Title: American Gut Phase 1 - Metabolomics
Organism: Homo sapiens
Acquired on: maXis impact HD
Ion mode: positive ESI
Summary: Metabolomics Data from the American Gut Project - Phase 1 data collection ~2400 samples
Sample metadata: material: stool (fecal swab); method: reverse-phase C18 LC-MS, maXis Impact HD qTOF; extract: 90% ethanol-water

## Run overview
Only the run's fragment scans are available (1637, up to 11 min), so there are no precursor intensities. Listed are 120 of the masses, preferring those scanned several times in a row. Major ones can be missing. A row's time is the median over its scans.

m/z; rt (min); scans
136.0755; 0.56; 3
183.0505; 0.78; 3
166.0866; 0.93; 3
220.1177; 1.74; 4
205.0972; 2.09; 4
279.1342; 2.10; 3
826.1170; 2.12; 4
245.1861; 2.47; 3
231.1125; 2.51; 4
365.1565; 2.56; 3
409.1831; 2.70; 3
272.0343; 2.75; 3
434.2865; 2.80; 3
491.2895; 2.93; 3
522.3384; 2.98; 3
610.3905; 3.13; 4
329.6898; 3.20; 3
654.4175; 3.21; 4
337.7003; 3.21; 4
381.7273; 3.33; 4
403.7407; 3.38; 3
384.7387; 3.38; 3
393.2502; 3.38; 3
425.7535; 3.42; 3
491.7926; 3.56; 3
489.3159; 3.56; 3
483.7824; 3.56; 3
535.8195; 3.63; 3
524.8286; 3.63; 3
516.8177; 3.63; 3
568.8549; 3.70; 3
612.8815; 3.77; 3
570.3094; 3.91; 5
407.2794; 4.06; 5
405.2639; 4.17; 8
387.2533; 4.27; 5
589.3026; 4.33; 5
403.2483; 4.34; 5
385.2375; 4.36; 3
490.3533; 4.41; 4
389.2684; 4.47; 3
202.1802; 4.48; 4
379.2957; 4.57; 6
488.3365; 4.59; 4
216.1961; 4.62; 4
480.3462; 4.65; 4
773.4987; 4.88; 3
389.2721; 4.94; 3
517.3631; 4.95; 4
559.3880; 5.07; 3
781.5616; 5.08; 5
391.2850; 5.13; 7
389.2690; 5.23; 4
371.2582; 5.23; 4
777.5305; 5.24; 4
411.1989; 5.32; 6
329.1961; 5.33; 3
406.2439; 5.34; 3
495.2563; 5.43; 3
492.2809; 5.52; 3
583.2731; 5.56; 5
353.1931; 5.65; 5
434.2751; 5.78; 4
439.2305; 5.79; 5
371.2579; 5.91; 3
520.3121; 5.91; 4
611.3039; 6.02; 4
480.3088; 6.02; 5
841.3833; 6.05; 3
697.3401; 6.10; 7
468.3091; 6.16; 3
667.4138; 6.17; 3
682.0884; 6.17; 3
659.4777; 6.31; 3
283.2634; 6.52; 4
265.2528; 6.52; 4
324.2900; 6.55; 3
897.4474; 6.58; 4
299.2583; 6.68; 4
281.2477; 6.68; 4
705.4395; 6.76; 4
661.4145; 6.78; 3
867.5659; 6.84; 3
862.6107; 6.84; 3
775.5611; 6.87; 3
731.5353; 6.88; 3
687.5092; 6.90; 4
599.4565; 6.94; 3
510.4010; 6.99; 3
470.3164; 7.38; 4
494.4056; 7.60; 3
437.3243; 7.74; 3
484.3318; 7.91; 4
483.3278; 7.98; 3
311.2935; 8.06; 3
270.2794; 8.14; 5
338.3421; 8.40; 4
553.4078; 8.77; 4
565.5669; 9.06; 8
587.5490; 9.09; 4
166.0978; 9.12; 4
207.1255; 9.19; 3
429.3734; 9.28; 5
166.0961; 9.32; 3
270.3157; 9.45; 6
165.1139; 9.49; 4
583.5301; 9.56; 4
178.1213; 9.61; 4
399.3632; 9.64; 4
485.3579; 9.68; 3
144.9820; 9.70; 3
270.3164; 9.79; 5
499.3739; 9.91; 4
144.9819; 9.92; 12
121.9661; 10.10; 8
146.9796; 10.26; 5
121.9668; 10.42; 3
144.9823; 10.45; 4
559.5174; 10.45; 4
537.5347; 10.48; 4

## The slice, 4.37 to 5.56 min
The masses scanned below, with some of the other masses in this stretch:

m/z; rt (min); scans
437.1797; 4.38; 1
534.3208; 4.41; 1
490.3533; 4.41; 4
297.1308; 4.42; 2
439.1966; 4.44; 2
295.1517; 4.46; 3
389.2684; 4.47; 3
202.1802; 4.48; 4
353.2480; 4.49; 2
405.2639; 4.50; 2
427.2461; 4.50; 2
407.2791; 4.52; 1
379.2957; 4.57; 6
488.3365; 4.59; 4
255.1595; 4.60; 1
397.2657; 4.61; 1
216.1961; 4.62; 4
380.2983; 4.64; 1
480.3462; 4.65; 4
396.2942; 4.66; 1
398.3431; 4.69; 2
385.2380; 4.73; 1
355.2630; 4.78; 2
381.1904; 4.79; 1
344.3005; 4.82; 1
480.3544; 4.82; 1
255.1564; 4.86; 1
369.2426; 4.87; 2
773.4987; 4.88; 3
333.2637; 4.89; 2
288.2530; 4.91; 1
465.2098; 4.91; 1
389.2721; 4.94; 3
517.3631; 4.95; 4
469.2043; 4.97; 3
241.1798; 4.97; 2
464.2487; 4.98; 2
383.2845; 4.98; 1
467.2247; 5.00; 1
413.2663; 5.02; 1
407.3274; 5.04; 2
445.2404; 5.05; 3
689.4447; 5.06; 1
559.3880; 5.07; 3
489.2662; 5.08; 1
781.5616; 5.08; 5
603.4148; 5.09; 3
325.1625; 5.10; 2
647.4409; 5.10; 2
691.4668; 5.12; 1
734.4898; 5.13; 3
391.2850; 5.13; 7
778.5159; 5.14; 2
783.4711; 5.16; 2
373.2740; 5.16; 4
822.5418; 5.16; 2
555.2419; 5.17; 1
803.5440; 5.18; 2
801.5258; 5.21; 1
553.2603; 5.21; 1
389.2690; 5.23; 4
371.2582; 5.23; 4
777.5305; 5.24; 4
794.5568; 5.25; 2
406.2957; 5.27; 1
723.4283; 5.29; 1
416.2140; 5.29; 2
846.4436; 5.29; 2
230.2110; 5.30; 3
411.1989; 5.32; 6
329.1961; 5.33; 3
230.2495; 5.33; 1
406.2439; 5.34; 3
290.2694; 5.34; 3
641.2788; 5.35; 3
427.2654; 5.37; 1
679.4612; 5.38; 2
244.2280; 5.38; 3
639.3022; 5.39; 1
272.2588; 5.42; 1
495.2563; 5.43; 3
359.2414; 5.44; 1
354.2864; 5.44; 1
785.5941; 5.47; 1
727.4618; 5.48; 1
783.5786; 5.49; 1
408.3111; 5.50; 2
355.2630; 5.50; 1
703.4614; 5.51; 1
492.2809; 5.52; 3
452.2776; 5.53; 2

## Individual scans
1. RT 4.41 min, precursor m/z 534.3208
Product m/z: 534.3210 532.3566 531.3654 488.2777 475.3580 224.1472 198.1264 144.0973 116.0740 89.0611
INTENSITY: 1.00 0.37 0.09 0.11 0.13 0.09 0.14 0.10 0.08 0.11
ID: Neutral losses: C2H6O to 488.2777. No confident formula. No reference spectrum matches.

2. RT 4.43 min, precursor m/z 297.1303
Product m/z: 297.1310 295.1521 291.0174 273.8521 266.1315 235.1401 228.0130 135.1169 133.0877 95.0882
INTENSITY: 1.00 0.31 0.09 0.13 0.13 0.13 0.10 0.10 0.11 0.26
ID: The ion is C13H22NaO6+. A better scan would help confirm this.

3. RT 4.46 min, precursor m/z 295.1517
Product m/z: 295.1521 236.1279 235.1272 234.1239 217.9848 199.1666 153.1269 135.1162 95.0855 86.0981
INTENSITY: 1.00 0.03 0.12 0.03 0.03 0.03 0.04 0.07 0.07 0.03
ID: Fragments with one fitting formula: 153.1269 C10H17O+, 135.1162 C10H15+, 95.0855 C7H11+. No confident formula. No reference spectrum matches.

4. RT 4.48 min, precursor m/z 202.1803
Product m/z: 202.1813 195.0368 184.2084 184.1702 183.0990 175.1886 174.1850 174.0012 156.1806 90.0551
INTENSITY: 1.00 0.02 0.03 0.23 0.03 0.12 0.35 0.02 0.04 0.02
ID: Neutral losses: H2O to 184.1702, CO to 174.1850. Fragments with one fitting formula: 174.1850 C10H24NO+, 90.0551 C3H8NO2+. No confident formula. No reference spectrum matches.

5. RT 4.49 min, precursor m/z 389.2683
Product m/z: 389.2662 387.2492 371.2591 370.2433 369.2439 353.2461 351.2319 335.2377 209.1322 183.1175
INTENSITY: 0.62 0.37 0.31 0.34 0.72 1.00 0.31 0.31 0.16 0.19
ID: Neutral losses: 2 H2O to 353.2461. The ion is C24H37O4+. A better scan would help confirm this.

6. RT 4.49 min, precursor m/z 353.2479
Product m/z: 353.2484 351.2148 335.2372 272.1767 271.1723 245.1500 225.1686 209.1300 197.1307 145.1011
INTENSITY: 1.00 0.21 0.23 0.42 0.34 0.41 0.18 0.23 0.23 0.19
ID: Neutral losses: H2O to 335.2372. Ion formula probably C24H33O2+. Possibly formed in the source.

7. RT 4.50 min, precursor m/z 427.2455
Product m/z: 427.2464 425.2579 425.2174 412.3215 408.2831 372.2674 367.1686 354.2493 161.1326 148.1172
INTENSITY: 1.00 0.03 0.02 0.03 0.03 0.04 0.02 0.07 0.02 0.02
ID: The ion is C24H36NaO5+. Another ion of the same compound would help confirm this.

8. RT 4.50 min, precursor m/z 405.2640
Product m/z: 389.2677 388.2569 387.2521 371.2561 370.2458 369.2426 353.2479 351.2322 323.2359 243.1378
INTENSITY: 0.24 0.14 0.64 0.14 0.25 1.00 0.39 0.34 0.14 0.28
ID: Level 3: C24H36O5 | [M+H]+ | 3a-7,12-diketo-cholanic-acid or isomer | CC(CCC(=O)O)C1CCC2C3C(=O)CC4CC(O)CCC4(C)C3CC(=O)C12C Could also be CC(CCC(=O)O)C1CCC2C3C(=O)C(=O)C4CC(O)CCC4(C)C3CCC12C. Belongs to Lipids and lipid-like molecules > Steroids and steroid derivatives.

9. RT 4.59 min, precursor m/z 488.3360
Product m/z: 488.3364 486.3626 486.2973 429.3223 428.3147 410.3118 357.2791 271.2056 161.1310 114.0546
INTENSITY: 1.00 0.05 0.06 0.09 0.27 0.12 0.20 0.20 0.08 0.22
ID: Neutral losses: C2H4O2 to 428.3147. The ion is C29H46NO5+. A better scan would help confirm this. (p = 0.95)

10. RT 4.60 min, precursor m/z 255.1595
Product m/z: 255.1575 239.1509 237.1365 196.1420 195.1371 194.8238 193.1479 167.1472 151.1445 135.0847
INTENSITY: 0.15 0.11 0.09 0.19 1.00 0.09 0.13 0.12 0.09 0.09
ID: Neutral losses: C2H4O2 to 195.1371. Ion C14H23O4+, likely [M+H]+ of C14H22O4; structure open. A better scan would help confirm this. (p = 0.74)

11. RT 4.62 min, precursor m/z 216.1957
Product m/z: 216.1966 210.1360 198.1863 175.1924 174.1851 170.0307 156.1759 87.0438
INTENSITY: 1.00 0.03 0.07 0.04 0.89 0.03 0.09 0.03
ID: Neutral losses: C2H2O to 174.1851. Ion C12H26NO2+, likely [M+H]+ of C12H25NO2; structure open. A better scan would help confirm this. (p = 0.92).
Structure candidates for C12H25NO2 [M+H]+, most likely first:
- CC(=O)NCCCCCCCCCCO (in silico) 0.13
- CCCCCCCCN(CCO)C(C)=O (in silico) 0.04
- something else 0.83

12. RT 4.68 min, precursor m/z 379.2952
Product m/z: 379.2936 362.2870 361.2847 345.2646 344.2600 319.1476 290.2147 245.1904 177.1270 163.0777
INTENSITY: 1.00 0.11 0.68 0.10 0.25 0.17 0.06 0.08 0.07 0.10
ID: Neutral losses: H2O to 361.2847. Ion formula probably C22H39N2O3+. (p = 0.52)

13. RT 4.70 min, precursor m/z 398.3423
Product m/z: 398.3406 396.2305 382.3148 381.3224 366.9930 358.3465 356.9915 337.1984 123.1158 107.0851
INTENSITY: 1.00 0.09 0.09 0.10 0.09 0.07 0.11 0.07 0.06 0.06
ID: The ion is C27H44NO+. A better scan would help confirm this.

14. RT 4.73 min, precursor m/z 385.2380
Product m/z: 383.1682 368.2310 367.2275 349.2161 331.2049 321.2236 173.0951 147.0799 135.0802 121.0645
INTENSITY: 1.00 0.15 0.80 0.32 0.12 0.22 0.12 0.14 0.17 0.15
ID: Neutral losses: H2O to 367.2275, 2 H2O to 349.2161, 3 H2O to 331.2049. Ion C24H33O4+, likely [M+H]+ of C24H32O4; structure open.

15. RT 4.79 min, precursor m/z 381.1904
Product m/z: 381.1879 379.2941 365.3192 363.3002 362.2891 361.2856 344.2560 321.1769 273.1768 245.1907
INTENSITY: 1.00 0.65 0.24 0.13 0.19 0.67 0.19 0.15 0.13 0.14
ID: Ion formula probably C20H29O7+. A better scan would help confirm this. Some main peaks are unassigned, so the spectrum may be mixed.

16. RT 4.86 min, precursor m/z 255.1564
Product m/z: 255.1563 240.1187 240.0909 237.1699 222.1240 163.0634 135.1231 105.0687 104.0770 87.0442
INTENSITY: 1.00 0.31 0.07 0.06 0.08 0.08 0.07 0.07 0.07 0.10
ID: Ion formula probably C12H24NaO4+. A better scan would help confirm this.

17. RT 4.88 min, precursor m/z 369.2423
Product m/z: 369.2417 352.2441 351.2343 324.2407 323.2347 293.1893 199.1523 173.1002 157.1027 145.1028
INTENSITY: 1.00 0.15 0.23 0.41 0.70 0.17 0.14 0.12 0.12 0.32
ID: Ion formula probably C24H33O3+.

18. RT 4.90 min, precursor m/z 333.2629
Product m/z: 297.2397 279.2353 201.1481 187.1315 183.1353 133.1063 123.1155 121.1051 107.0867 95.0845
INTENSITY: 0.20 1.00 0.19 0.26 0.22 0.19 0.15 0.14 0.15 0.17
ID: The ion is C18H37O5+. A better scan would help confirm this.

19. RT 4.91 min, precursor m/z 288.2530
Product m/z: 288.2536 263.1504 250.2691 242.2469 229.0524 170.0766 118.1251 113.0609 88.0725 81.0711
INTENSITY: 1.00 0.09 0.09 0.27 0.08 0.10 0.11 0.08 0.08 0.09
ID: Neutral losses: CH2O2 to 242.2469. The ion is C16H34NO3+. A better scan would help confirm this.

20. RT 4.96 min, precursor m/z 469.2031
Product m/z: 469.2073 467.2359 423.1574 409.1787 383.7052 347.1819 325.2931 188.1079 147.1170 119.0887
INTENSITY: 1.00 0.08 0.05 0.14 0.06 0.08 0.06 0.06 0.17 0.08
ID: Fragments with one fitting formula: 147.1170 C11H15+. No confident formula. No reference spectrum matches.

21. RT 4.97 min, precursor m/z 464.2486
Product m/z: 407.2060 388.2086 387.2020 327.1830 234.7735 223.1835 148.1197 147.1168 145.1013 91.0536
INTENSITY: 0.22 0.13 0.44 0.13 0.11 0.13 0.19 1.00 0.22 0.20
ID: Ion C21H38NO10+, likely [M+NH4]+ of C21H34O10; structure open. A better scan would help confirm this. (p = 0.86)

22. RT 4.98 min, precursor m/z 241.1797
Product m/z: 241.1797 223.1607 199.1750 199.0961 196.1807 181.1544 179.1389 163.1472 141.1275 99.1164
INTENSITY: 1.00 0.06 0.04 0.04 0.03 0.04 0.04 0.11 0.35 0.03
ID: Ion formula probably C14H25O3+. (p = 0.76)

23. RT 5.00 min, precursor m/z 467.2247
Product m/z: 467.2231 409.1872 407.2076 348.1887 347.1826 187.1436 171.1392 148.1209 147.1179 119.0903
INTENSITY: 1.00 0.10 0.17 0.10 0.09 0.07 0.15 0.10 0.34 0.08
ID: Ion formula probably C22H36NaO9+. A better scan would help confirm this.

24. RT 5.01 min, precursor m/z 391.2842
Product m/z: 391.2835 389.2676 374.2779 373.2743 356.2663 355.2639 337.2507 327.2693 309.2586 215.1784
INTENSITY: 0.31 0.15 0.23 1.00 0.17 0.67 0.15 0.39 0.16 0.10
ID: Neutral losses: 3 H2O to 337.2507. The ion is C24H39O4+. Possibly formed in the source.

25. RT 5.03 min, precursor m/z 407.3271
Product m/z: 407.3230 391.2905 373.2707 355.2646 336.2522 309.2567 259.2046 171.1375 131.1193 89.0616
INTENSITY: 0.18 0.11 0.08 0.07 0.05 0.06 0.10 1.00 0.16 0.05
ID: Ion formula probably C24H43N2O3+. (p = 0.54)

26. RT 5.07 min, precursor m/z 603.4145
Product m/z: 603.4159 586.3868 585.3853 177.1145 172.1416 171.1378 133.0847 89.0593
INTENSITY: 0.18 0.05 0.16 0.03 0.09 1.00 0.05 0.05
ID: Fragments with one fitting formula: 171.1378 C10H19O2+, 89.0593 C4H9O2+. No confident formula. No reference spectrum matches.

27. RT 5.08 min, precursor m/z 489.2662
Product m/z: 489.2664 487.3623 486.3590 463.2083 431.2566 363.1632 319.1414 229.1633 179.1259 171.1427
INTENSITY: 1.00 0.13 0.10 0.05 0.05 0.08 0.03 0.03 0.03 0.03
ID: Ion formula probably C22H42NaO10+. A better scan would help confirm this.

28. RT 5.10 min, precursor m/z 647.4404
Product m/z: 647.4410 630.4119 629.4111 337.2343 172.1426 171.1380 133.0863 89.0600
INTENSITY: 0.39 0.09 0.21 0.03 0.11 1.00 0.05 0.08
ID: Fragments with one fitting formula: 171.1380 C10H19O2+, 89.0600 C4H9O2+. No confident formula. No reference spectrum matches.

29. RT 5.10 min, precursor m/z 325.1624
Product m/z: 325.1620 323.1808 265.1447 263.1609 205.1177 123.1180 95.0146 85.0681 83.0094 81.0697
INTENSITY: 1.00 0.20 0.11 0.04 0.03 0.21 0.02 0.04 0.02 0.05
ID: Ion formula probably C15H26NaO6+. A better scan would help confirm this.

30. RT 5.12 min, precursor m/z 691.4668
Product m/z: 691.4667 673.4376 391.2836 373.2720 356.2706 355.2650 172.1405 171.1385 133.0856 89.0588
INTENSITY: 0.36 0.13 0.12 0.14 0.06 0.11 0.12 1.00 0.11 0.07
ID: Ion formula probably C32H68NO14+. What was isolated is the M+1 isotope of that ion. (p = 0.71)

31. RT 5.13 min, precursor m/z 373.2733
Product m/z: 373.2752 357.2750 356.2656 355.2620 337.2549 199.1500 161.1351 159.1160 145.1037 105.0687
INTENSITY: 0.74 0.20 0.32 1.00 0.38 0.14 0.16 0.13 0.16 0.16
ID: Neutral losses: H2O to 355.2620. The ion is C24H37O3+.

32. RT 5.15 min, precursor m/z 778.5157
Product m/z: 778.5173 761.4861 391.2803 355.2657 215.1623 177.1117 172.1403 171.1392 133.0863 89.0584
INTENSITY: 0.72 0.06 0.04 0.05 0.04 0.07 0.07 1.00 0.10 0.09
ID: Ion formula probably C36H76NO16+. Another ion of the same compound would help confirm this.

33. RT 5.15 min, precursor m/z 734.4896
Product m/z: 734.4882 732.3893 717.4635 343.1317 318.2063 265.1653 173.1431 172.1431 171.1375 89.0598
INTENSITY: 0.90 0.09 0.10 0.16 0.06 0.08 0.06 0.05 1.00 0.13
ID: Tentatively CCCCCCCC(=O)OCCOCCOCCOCCOCCOCCOCCOCCOCCOCCOCCOCCOCCO (C34H68O15, [M+NH4]+). (p = 0.69). Likely class: Fatty Acyls. A better scan would help confirm this.
Structure candidates for C34H68O15 [M+NH4]+, most likely first:
- CCCCCCCC(=O)OCCOCCOCCOCCOCCOCCOCCOCCOCCOCCOCCOCCOCCO 0.69
- CCCCC(CC)C(=O)OCCOCCOCCOCCOCCOCCOCCOCCOCCOCCOCCOCCOCCO 0.03
- something else 0.28

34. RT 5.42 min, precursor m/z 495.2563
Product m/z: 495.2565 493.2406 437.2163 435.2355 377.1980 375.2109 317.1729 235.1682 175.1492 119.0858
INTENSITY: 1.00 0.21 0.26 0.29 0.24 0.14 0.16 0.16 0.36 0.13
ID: Ion formula probably C24H40NaO9+. A better scan would help confirm this.

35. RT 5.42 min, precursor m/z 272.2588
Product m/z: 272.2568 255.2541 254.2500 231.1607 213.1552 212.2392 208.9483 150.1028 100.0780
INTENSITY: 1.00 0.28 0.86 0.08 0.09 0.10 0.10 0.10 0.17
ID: The ion is C16H34NO2+. A better scan would help confirm this.

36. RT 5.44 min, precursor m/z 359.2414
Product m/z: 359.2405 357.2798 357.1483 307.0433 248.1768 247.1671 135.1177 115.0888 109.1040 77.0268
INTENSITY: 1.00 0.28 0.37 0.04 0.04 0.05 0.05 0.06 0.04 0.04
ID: Ion formula probably C17H36NaO6+. Another ion of the same compound would help confirm this.

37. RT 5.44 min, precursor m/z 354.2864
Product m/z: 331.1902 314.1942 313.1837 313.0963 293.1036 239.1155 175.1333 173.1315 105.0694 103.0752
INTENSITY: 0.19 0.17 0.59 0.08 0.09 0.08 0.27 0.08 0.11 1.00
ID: Ion C17H40NO6+, likely [M+NH4]+ of C17H36O6; structure open. A better scan would help confirm this. (p = 0.71).
Structure candidates for C17H36O6 [M+NH4]+, most likely first:
- CCCCOCCOCCOCOCCOCCOCCCC 0.43
- something else 0.57

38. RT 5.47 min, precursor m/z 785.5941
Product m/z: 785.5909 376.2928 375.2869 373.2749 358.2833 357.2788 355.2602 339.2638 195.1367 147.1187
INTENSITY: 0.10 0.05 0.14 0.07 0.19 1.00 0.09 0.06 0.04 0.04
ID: The ion is C48H81O8+. A better scan would help confirm this. (p = 0.97)

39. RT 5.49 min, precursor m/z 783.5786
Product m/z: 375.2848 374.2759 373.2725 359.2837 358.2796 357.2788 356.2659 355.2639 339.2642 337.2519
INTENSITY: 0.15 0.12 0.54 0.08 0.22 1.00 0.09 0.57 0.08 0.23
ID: [M+H]+ of C48H78O8; a weak lead is CC(CCC(=O)O)C1CCC2C3C(O)CC4CC(OC(=O)CCC(C)C5CCC6C7C(O)CC8CC(O)CCC8(C)C7CC(O)C56C)CCC4(C)C3CCC12C or something close to it. (p = 0.51).
Structure candidates for C48H78O8 [M+H]+, most likely first:
- CC(CCC(=O)O)C1CCC2C3C(O)CC4CC(OC(=O)CCC(C)C5CCC6C7C(O)CC8CC(O)CCC8(C)C7CC(O)C56C)CCC4(C)C3CCC12C 0.38
- CC(CCC(=O)OC1CCC2(C)C(C1)CC(O)C1C2CC(O)C2(C)C(C(C)CCC(=O)O)CCC12)C1CCC2C3CCC4CC(O)CCC4(C)C3CC(O)C12C 0.10
- CC(CCC(=O)OC1CCC2(C)C(C1)CC(O)C1C2CC(O)C2(C)C(C(C)CCC(=O)O)CCC12)C1CCC2C3C(O)CC4CC(O)CCC4(C)C3CCC12C 0.07
- something else 0.45

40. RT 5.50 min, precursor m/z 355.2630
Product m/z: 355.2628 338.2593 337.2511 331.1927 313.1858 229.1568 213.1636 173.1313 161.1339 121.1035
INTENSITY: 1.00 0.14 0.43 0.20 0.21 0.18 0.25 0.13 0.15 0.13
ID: Neutral losses: H2O to 337.2511. Ion formula probably C24H35O2+. Possibly formed in the source.

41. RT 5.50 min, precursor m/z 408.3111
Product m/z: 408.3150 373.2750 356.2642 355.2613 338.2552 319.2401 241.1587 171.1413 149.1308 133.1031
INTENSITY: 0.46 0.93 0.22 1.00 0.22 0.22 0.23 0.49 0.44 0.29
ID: The ion is C24H42NO4+.

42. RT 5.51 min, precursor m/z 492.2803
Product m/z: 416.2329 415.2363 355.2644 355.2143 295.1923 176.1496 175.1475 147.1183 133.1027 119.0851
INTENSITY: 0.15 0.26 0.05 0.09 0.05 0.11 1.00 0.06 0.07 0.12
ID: Ion C23H42NO10+, likely [M+NH4]+ of C23H38O10; structure open. A better scan would help confirm this. (p = 0.87)

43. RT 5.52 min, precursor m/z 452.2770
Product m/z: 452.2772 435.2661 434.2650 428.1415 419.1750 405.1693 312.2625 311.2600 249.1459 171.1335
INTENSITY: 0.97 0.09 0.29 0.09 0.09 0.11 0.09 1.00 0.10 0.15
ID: Neutral losses: H2O to 434.2650. Ion formula probably C21H43NO7P+.

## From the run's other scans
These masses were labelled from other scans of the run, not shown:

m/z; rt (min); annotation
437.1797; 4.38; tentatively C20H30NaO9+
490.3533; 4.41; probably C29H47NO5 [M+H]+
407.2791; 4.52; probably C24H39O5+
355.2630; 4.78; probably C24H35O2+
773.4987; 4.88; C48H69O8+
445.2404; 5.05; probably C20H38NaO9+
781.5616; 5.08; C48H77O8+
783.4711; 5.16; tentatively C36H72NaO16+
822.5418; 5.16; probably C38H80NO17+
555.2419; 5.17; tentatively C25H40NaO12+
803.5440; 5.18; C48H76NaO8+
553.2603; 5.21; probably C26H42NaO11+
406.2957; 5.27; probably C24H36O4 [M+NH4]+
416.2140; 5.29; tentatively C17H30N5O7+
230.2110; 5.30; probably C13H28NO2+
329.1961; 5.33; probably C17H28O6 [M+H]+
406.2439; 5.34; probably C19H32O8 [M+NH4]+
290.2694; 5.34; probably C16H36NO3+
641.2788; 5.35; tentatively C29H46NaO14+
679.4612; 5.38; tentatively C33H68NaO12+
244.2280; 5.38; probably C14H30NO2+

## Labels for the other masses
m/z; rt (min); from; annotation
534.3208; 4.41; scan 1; unknown
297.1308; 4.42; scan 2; probably C13H22NaO6+
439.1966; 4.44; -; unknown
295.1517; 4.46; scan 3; unknown
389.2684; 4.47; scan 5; probably C24H37O4+
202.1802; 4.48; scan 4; unknown
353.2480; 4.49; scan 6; tentatively C24H33O2+
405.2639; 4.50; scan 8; tentatively 3a-7,12-diketo-cholanic-acid or an isomer, C24H36O5 [M+H]+
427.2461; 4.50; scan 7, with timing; probably [M+Na]+ of the molecule that gives 405.2639 (tentatively 3a-7,12-diketo-cholanic-acid or an isomer)
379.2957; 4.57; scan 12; tentatively C22H39N2O3+
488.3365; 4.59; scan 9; probably C29H46NO5+
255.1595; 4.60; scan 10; probably C14H22O4 [M+H]+
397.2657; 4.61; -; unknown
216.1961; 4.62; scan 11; probably C12H25NO2 [M+H]+
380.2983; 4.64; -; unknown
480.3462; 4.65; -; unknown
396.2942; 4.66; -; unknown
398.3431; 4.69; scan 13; probably C27H44NO+
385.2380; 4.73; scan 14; probably C24H32O4 [M+H]+
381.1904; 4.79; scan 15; tentatively C20H29O7+ (the spectrum may be mixed)
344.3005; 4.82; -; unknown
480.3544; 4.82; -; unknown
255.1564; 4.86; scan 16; tentatively C12H24NaO4+
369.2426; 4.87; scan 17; tentatively C24H33O3+
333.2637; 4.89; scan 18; probably C18H37O5+
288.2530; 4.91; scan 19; probably C16H34NO3+
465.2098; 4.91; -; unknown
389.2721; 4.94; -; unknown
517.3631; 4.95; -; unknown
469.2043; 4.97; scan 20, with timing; probably [M+Na]+ of the molecule that gives 464.2487 (C21H34O10)
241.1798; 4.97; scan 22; tentatively C14H25O3+
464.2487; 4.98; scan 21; probably C21H34O10 [M+NH4]+
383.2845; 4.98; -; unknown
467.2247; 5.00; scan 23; tentatively C22H36NaO9+
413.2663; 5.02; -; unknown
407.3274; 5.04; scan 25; tentatively C24H43N2O3+
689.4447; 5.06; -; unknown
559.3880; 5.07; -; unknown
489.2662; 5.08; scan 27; tentatively C22H42NaO10+
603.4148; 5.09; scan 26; unknown
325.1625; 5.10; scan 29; tentatively C15H26NaO6+
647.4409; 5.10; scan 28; unknown
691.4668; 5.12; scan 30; perhaps an isotope peak of C32H68NO14+
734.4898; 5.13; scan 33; tentatively CCCCCCCC(=O)OCCOCCOCCOCCOCCOCCOCCOCCOCCOCCOCCOCCOCCO, C34H68O15 [M+NH4]+, usually a lab contaminant
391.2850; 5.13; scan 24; probably C24H39O4+
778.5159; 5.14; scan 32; tentatively C36H76NO16+
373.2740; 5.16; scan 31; probably C24H37O3+
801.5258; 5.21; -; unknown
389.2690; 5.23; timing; probably [M+H]+ of the molecule that gives 406.2957 (C24H36O4)
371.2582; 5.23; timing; probably [M+H-H2O]+ of the molecule that gives 406.2957 (C24H36O4)
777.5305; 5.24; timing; probably [2M+H]+ of the molecule that gives 406.2957 (C24H36O4)
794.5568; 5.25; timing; probably [2M+NH4]+ of the molecule that gives 406.2957 (C24H36O4)
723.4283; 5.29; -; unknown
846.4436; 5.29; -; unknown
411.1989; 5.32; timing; probably [M+Na]+ of the molecule that gives 406.2439 (C19H32O8)
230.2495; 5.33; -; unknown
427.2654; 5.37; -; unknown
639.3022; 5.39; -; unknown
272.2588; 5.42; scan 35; probably C16H34NO2+
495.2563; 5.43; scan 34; tentatively C24H40NaO9+
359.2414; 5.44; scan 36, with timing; probably [M+Na]+ of the molecule that gives 354.2864 (C17H36O6)
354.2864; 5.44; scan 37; probably C17H36O6 [M+NH4]+
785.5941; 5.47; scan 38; probably C48H81O8+
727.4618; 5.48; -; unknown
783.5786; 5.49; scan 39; tentatively CC(CCC(=O)O)C1CCC2C3C(O)CC4CC(OC(=O)CCC(C)C5CCC6C7C(O)CC8CC(O)CCC8(C)C7CC(O)C56C)CCC4(C)C3CCC12C or an isomer, C48H78O8 [M+H]+
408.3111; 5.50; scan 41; probably C24H42NO4+
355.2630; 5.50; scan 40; tentatively C24H35O2+
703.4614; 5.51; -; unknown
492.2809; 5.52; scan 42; probably C23H38O10 [M+NH4]+
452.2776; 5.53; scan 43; tentatively C21H43NO7P+

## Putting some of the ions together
- At 4.50 min, 2 masses probably come from one molecule, tentatively 3a-7,12-diketo-cholanic-acid or an isomer (C24H36O5): 405.2639 [M+H]+ and 427.2461 [M+Na]+.
- At 4.98 min, 2 masses probably come from one molecule, C21H34O10: 464.2487 [M+NH4]+ and 469.2043 [M+Na]+.
- At 5.27 min, 5 masses probably come from one molecule, C24H36O4: 406.2957 [M+NH4]+, 389.2690 [M+H]+, 371.2582 [M+H-H2O]+, 777.5305 [2M+H]+ and 794.5568 [2M+NH4]+.
- At 5.34 min, 2 masses probably come from one molecule, C19H32O8: 406.2439 [M+NH4]+ and 411.1989 [M+Na]+.
- At 5.44 min, 2 masses probably come from one molecule, C17H36O6: 354.2864 [M+NH4]+ and 359.2414 [M+Na]+.